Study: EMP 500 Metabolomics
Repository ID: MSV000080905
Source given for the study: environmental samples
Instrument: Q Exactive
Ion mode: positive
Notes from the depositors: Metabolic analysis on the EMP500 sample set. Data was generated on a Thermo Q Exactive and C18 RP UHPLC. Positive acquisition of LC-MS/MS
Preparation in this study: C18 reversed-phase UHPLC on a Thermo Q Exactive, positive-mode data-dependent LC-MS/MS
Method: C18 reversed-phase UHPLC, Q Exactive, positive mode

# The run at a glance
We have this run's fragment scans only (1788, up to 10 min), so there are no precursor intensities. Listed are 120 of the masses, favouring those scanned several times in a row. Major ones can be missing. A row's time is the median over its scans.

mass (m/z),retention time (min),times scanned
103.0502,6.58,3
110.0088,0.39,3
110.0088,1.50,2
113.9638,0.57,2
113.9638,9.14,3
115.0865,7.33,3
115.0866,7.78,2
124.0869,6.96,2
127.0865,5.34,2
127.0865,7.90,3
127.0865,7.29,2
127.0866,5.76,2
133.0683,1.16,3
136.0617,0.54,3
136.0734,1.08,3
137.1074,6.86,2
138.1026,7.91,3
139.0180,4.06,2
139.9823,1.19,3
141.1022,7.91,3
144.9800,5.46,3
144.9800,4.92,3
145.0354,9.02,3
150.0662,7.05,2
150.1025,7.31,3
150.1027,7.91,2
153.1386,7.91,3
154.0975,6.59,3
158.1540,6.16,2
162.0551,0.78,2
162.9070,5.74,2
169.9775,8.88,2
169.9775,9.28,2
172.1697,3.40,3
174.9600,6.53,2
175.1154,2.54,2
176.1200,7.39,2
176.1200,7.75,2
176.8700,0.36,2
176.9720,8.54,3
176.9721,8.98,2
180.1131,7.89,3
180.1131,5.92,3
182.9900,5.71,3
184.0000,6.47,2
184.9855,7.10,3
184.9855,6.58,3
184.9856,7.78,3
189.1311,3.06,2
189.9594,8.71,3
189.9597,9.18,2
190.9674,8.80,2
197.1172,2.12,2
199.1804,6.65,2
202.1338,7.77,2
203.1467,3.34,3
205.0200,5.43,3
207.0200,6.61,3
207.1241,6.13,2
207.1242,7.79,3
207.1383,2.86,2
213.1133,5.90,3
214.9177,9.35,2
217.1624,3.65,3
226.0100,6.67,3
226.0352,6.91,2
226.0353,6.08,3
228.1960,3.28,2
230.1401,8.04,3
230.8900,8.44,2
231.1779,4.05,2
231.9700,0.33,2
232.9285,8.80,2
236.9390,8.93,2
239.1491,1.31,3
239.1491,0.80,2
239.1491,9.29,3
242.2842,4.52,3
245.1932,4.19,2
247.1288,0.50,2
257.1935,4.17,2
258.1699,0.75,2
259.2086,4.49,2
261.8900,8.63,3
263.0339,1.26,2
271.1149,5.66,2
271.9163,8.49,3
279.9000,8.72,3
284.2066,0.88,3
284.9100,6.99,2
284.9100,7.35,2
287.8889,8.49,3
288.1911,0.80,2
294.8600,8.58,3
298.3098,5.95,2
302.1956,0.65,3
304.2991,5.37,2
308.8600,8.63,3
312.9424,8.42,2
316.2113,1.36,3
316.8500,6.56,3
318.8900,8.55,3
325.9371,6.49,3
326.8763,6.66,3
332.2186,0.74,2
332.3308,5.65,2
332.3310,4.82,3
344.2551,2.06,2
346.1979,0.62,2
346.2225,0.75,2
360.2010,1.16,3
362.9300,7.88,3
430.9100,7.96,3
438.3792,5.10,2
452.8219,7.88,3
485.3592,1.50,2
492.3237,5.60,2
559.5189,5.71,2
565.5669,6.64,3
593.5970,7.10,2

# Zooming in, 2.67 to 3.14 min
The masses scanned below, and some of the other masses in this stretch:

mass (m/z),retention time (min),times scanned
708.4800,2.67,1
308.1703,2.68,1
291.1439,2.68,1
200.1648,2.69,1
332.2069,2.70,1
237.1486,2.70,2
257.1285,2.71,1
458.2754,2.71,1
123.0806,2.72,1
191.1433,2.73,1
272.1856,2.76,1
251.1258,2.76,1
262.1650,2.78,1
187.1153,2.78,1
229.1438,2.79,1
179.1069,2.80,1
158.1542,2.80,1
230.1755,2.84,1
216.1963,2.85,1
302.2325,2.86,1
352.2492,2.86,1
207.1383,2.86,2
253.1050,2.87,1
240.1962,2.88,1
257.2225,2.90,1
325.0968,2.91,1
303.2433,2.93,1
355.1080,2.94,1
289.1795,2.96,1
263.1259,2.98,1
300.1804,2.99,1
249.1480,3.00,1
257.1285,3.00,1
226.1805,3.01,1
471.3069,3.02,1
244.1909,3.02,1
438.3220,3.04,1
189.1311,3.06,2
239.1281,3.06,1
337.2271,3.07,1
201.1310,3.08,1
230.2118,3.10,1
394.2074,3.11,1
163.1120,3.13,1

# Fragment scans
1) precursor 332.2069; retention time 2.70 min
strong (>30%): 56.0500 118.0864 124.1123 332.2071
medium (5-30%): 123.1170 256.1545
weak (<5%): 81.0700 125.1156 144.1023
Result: C16H30NO6+; most likely C16H29NO6 as [M+H]+. No structure assigned.
Fragment ions:
56.0500 C3H6N+
81.0700 C6H9+
118.0864 C5H12NO2+
123.1170 C9H15+
124.1123 C8H14N+
144.1023 C7H14NO2+
256.1545 C13H22NO4+ loss of C3H8O2
332.2071 C16H30NO6+ precursor

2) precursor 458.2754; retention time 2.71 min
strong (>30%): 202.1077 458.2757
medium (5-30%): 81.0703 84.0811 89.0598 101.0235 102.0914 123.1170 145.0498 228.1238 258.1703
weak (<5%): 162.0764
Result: Ranked ion formulas (unconfirmed): C23H40NO8+, score 0.68. If C23H40NO8+: assigned ions: 258.1703 C13H24NO4+, 228.1238 C11H18NO4+, 202.1077 C9H16NO4+, 162.0764 C6H12NO4+, 145.0498 C6H9O4+, 123.1170 C9H15+, 101.0235 C4H5O3+, 89.0598 C4H9O2+, 81.0703 C6H9+.

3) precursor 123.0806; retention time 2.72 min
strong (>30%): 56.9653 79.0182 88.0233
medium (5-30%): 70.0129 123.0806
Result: C8H11O+; most likely C8H10O as [M+H]+. No structure assigned.

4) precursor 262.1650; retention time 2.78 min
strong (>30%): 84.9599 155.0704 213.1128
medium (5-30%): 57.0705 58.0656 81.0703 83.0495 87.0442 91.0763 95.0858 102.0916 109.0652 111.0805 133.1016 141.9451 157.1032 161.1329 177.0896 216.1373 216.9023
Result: Composition C12H24NO5+; not identified further. This scan alone may not settle the call. Some main peaks are unassigned, so the spectrum may be mixed.

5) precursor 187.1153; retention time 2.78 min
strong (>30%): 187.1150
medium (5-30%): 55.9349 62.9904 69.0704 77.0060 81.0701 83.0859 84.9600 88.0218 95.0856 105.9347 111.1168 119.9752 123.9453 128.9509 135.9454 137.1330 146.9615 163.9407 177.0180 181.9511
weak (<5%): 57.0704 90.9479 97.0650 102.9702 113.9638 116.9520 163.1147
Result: Ion formula probably C10H19OS+. This scan alone may not settle the call.

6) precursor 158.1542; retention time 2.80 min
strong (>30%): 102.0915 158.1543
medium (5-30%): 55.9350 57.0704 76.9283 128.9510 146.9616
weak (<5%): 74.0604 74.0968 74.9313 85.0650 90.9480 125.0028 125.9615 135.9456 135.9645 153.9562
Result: C9H20NO+; most likely C9H19NO as [M+H]+. No structure assigned.
Fragment ions:
57.0704 C4H9+
74.0604 C3H8NO+ loss of C6H12
74.0968 C4H12N+ loss of C5H8O
85.0650 C5H9O+ loss of C4H11N
102.0915 C5H12NO+ loss of C4H8
158.1543 C9H20NO+ precursor
Ranked candidates for C9H19NO [M+H]+:
3-methyl-N-(2-methylpropyl)butanamide, CC(C)CNC(=O)CC(C)C: 0.06
N-(2-methylpropyl)pentanamide, CCCCC(=O)NCC(C)C: 0.06
N,N-dibutylformamide, CCCCN(C=O)CCCC: 0.05
something else: 0.83

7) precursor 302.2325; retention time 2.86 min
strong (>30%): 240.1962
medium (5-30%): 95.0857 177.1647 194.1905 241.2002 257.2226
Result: Ion formula probably C16H32NO4+.
Fragment ions:
95.0857 C7H11+
177.1647 C13H21+
194.1905 C13H24N+
240.1962 C14H26NO2+ loss of C2H6O2

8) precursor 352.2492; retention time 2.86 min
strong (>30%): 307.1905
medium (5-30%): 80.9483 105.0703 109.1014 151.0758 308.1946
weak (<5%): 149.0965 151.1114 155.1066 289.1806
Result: Ion formula probably C20H34NO4+.
Fragment ions:
105.0703 C8H9+
109.1014 C8H13+
149.0965 C10H13O+
151.0758 C9H11O2+
151.1114 C10H15O+
155.1066 C9H15O2+
289.1806 C18H25O3+
307.1905 C18H27O4+ loss of C2H7N

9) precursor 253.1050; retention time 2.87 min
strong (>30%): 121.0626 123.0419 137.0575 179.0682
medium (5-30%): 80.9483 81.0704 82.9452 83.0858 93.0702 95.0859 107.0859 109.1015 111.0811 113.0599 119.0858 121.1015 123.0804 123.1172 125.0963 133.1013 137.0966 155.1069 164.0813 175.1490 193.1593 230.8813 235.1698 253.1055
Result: C11H18NaO5+; most likely C11H18O5 as [M+Na]+. No structure assigned.
Fragment ions:
81.0704 C6H9+
83.0858 C6H11+
93.0702 C7H9+
95.0859 C7H11+
107.0859 C8H11+
109.1015 C8H13+
111.0811 C7H11O+
113.0599 C6H9O2+
119.0858 C9H11+
121.0626 C6H10NaO+
121.1015 C9H13+
123.0419 C5H8NaO2+
123.0804 C8H11O+
123.1172 C9H15+
125.0963 C8H13O+
133.1013 C10H13+
137.0575 C6H10NaO2+
137.0966 C9H13O+
155.1069 C9H15O2+ loss of C2H3NaO3
179.0682 C8H12NaO3+ loss of C3H6O2
253.1055 C11H18NaO5+ precursor

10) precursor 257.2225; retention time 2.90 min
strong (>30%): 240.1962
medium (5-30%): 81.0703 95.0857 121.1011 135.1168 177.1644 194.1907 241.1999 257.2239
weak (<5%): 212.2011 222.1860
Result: Composition C14H29N2O2+; not identified further.
Fragment ions:
81.0703 C6H9+
95.0857 C7H11+
121.1011 C9H13+
135.1168 C10H15+
177.1644 C13H21+
194.1907 C13H24N+ loss of CH5NO2
212.2011 C13H26NO+ loss of CH3NO
222.1860 C14H24NO+ loss of H2O + NH3
240.1962 C14H26NO2+ loss of NH3
257.2239 C14H29N2O2+ precursor

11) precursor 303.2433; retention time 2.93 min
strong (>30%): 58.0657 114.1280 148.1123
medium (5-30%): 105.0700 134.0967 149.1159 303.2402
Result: Ion formula probably C19H31N2O+.
Fragment ions:
58.0657 C3H8N+
105.0700 C8H9+
114.1280 C7H16N+
134.0967 C9H12N+
148.1123 C10H14N+
303.2402 C19H31N2O+ precursor

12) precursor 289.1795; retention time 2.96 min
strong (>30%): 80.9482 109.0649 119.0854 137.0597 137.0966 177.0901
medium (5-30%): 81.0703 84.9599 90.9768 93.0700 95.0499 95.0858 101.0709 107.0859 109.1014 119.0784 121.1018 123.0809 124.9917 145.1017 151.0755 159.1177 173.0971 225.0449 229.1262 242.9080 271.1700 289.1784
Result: Composition C18H25O3+; not identified further. This scan alone may not settle the call.
Fragment ions:
81.0703 C6H9+
93.0700 C7H9+
95.0499 C6H7O+
95.0858 C7H11+
107.0859 C8H11+
109.0649 C7H9O+
109.1014 C8H13+
119.0854 C9H11+
121.1018 C9H13+
123.0809 C8H11O+
137.0597 C8H9O2+
137.0966 C9H13O+
145.1017 C11H13+
151.0755 C9H11O2+
159.1177 C12H15+
173.0971 C12H13O+
271.1700 C18H23O2+ loss of H2O
289.1784 C18H25O3+ precursor

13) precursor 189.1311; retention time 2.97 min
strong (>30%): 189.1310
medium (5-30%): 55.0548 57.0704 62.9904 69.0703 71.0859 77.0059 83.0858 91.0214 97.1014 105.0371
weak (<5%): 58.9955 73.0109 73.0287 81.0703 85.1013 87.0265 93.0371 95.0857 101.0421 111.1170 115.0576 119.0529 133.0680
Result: Composition C10H21OS+; not identified further.
Fragment ions:
55.0548 C4H7+
57.0704 C4H9+
58.9955 C2H3S+
62.9904 CH3OS+
69.0703 C5H9+
71.0859 C5H11+
73.0109 C3H5S+
77.0059 C2H5OS+
81.0703 C6H9+
83.0858 C6H11+
85.1013 C6H13+
87.0265 C4H7S+
91.0214 C3H7OS+ loss of C7H14
93.0371 C3H9OS+ loss of C7H12
95.0857 C7H11+
97.1014 C7H13+ loss of C3H8OS
101.0421 C5H9S+ loss of C5H12O
105.0371 C4H9OS+ loss of C6H12
111.1170 C8H15+ loss of C2H6OS
115.0576 C6H11S+ loss of C4H10O
119.0529 C5H11OS+ loss of C5H10
133.0680 C6H13OS+ loss of C4H8
189.1310 C10H21OS+ precursor

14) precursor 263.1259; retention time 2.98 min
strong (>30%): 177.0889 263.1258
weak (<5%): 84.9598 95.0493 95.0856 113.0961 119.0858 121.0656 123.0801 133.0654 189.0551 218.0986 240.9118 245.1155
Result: Ion formula probably C13H20NaO4+.
Fragment ions:
95.0493 C6H7O+
95.0856 C7H11+
113.0961 C7H13O+
119.0858 C9H11+
121.0656 C8H9O+
123.0801 C8H11O+
133.0654 C9H9O+
177.0889 C9H14NaO2+ loss of C4H6O2
245.1155 C13H18NaO3+ loss of H2O
263.1258 C13H20NaO4+ precursor

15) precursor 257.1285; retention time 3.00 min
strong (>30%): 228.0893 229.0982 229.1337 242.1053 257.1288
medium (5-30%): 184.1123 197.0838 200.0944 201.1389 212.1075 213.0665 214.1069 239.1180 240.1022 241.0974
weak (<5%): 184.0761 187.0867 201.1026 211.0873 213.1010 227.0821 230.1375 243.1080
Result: Composition C15H17N2O2+; not identified further.
Fragment ions:
184.0761 C12H10NO+ loss of C3H7NO
184.1123 C13H14N+ loss of C2H3NO2
187.0867 C11H11N2O+ loss of C4H6O
197.0838 C13H11NO+•
200.0944 C12H12N2O+•
201.1026 C12H13N2O+ loss of C3H4O
201.1389 C13H17N2+ loss of C2O2
211.0873 C13H11N2O+ loss of C2H6O
212.1075 C14H14NO+ loss of CH3NO
213.0665 C12H9N2O2+ loss of C3H8
227.0821 C13H11N2O2+ loss of C2H6
228.0893 C13H12N2O2+•
229.0982 C13H13N2O2+ loss of C2H4
229.1337 C14H17N2O+ loss of CO
239.1180 C15H15N2O+ loss of H2O
240.1022 C15H14NO2+ loss of NH3
241.0974 C14H13N2O2+ loss of CH4
242.1053 C14H14N2O2+•
257.1288 C15H17N2O2+ precursor

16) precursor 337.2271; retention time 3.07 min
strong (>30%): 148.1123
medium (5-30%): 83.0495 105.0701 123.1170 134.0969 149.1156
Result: Ion formula probably C22H29N2O+.
Fragment ions:
83.0495 C5H7O+
105.0701 C8H9+
123.1170 C9H15+
134.0969 C9H12N+
148.1123 C10H14N+

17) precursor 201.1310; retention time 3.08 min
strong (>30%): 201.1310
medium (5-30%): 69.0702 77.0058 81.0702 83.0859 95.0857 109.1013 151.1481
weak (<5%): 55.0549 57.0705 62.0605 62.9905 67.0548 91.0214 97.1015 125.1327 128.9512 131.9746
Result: Composition C11H21OS+; not identified further.
Fragment ions:
55.0549 C4H7+
57.0705 C4H9+
62.9905 CH3OS+
67.0548 C5H7+
69.0702 C5H9+
77.0058 C2H5OS+
81.0702 C6H9+
83.0859 C6H11+
91.0214 C3H7OS+
95.0857 C7H11+
97.1015 C7H13+
109.1013 C8H13+ loss of C3H8OS
125.1327 C9H17+ loss of C2H4OS
151.1481 C11H19+ loss of H2OS
201.1310 C11H21OS+ precursor

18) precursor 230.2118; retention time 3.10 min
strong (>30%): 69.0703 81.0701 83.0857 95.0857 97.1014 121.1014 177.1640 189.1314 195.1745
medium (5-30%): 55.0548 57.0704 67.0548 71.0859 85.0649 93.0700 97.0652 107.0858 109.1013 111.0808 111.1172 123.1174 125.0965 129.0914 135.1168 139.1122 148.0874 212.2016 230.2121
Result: Composition C13H28NO2+; not identified further. Class: Fatty Acyls.
Fragment ions:
55.0548 C4H7+
57.0704 C4H9+
67.0548 C5H7+
69.0703 C5H9+
71.0859 C5H11+
81.0701 C6H9+
83.0857 C6H11+
85.0649 C5H9O+
93.0700 C7H9+
95.0857 C7H11+
97.0652 C6H9O+
97.1014 C7H13+
107.0858 C8H11+
109.1013 C8H13+
111.0808 C7H11O+
111.1172 C8H15+
121.1014 C9H13+
123.1174 C9H15+
125.0965 C8H13O+
129.0914 C7H13O2+
135.1168 C10H15+
177.1640 C13H21+ loss of 2 H2O + NH3
195.1745 C13H23O+ loss of H2O + NH3
212.2016 C13H26NO+ loss of H2O
230.2121 C13H28NO2+ precursor

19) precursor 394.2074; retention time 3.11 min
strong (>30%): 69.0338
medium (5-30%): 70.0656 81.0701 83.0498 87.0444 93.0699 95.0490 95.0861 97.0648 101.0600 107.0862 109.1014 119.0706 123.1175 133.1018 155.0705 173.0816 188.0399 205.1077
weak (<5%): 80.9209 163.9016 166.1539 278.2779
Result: C17H32NO9+; most likely C17H28O9 as [M+NH4]+. No structure assigned.
Fragment ions:
69.0338 C4H5O+
81.0701 C6H9+
83.0498 C5H7O+
87.0444 C4H7O2+
93.0699 C7H9+
95.0490 C6H7O+
95.0861 C7H11+
97.0648 C6H9O+
101.0600 C5H9O2+
107.0862 C8H11+
109.1014 C8H13+
119.0706 C5H11O3+
123.1175 C9H15+
133.1018 C10H13+
155.0705 C8H11O3+
173.0816 C8H13O4+
188.0399 C3H10NO8+
205.1077 C9H17O5+
Ranked candidates for C17H28O9 [M+NH4]+:
COC(=O)CC(C)OC(=O)CC(C)OC(=O)CC(C)OC(=O)CC(C)O (in silico): 0.18
something else: 0.82

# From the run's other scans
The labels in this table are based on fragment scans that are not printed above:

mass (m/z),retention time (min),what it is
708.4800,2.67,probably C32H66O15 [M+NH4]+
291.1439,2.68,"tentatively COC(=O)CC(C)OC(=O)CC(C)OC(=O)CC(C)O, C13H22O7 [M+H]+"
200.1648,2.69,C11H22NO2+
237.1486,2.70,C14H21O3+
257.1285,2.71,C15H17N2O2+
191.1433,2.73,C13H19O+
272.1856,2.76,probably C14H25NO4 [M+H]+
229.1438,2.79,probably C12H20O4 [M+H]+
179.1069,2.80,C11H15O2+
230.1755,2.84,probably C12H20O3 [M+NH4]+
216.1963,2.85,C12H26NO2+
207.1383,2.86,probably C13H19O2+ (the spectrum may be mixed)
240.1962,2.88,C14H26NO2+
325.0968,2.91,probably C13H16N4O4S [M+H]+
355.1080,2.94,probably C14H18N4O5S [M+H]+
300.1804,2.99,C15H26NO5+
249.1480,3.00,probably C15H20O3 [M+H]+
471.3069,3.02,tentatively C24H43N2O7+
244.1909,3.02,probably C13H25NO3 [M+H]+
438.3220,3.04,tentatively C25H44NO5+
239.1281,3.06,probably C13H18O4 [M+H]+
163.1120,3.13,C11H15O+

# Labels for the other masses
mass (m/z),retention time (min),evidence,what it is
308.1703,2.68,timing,probably [M+NH4]+ of the molecule that gives 291.1439 (tentatively COC(=O)CC(C)OC(=O)CC(C)OC(=O)CC(C)O)
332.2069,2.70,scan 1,probably C16H29NO6 [M+H]+
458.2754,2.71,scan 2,no label
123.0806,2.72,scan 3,probably C8H10O [M+H]+
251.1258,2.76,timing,probably [M+Na]+ of the molecule that gives 229.1438 (C12H20O4)
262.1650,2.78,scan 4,probably C12H24NO5+ (the spectrum may be mixed)
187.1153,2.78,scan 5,tentatively C10H19OS+
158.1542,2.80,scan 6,probably C9H19NO [M+H]+
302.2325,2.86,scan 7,tentatively C16H32NO4+
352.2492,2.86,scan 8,tentatively C20H34NO4+
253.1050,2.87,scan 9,probably C11H18O5 [M+Na]+
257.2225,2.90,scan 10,C14H29N2O2+
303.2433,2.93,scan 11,tentatively C19H31N2O+
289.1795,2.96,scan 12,probably C18H25O3+
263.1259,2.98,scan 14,tentatively C13H20NaO4+
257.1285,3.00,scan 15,C15H17N2O2+
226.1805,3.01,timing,probably [M+H-H2O]+ of the molecule that gives 244.1909 (C13H25NO3)
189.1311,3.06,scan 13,C10H21OS+
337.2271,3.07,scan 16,tentatively C22H29N2O+
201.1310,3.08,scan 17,C11H21OS+
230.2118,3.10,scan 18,C13H28NO2+
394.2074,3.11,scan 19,probably C17H28O9 [M+NH4]+

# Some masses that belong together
- At 2.68 min, 2 masses probably come from one molecule, tentatively COC(=O)CC(C)OC(=O)CC(C)OC(=O)CC(C)O (C13H22O7): 291.1439 [M+H]+ and 308.1703 [M+NH4]+.
- At 2.79 min, 2 masses probably come from one molecule, C12H20O4: 229.1438 [M+H]+ and 251.1258 [M+Na]+.
- At 3.02 min, 2 masses probably come from one molecule, C13H25NO3: 244.1909 [M+H]+ and 226.1805 [M+H-H2O]+.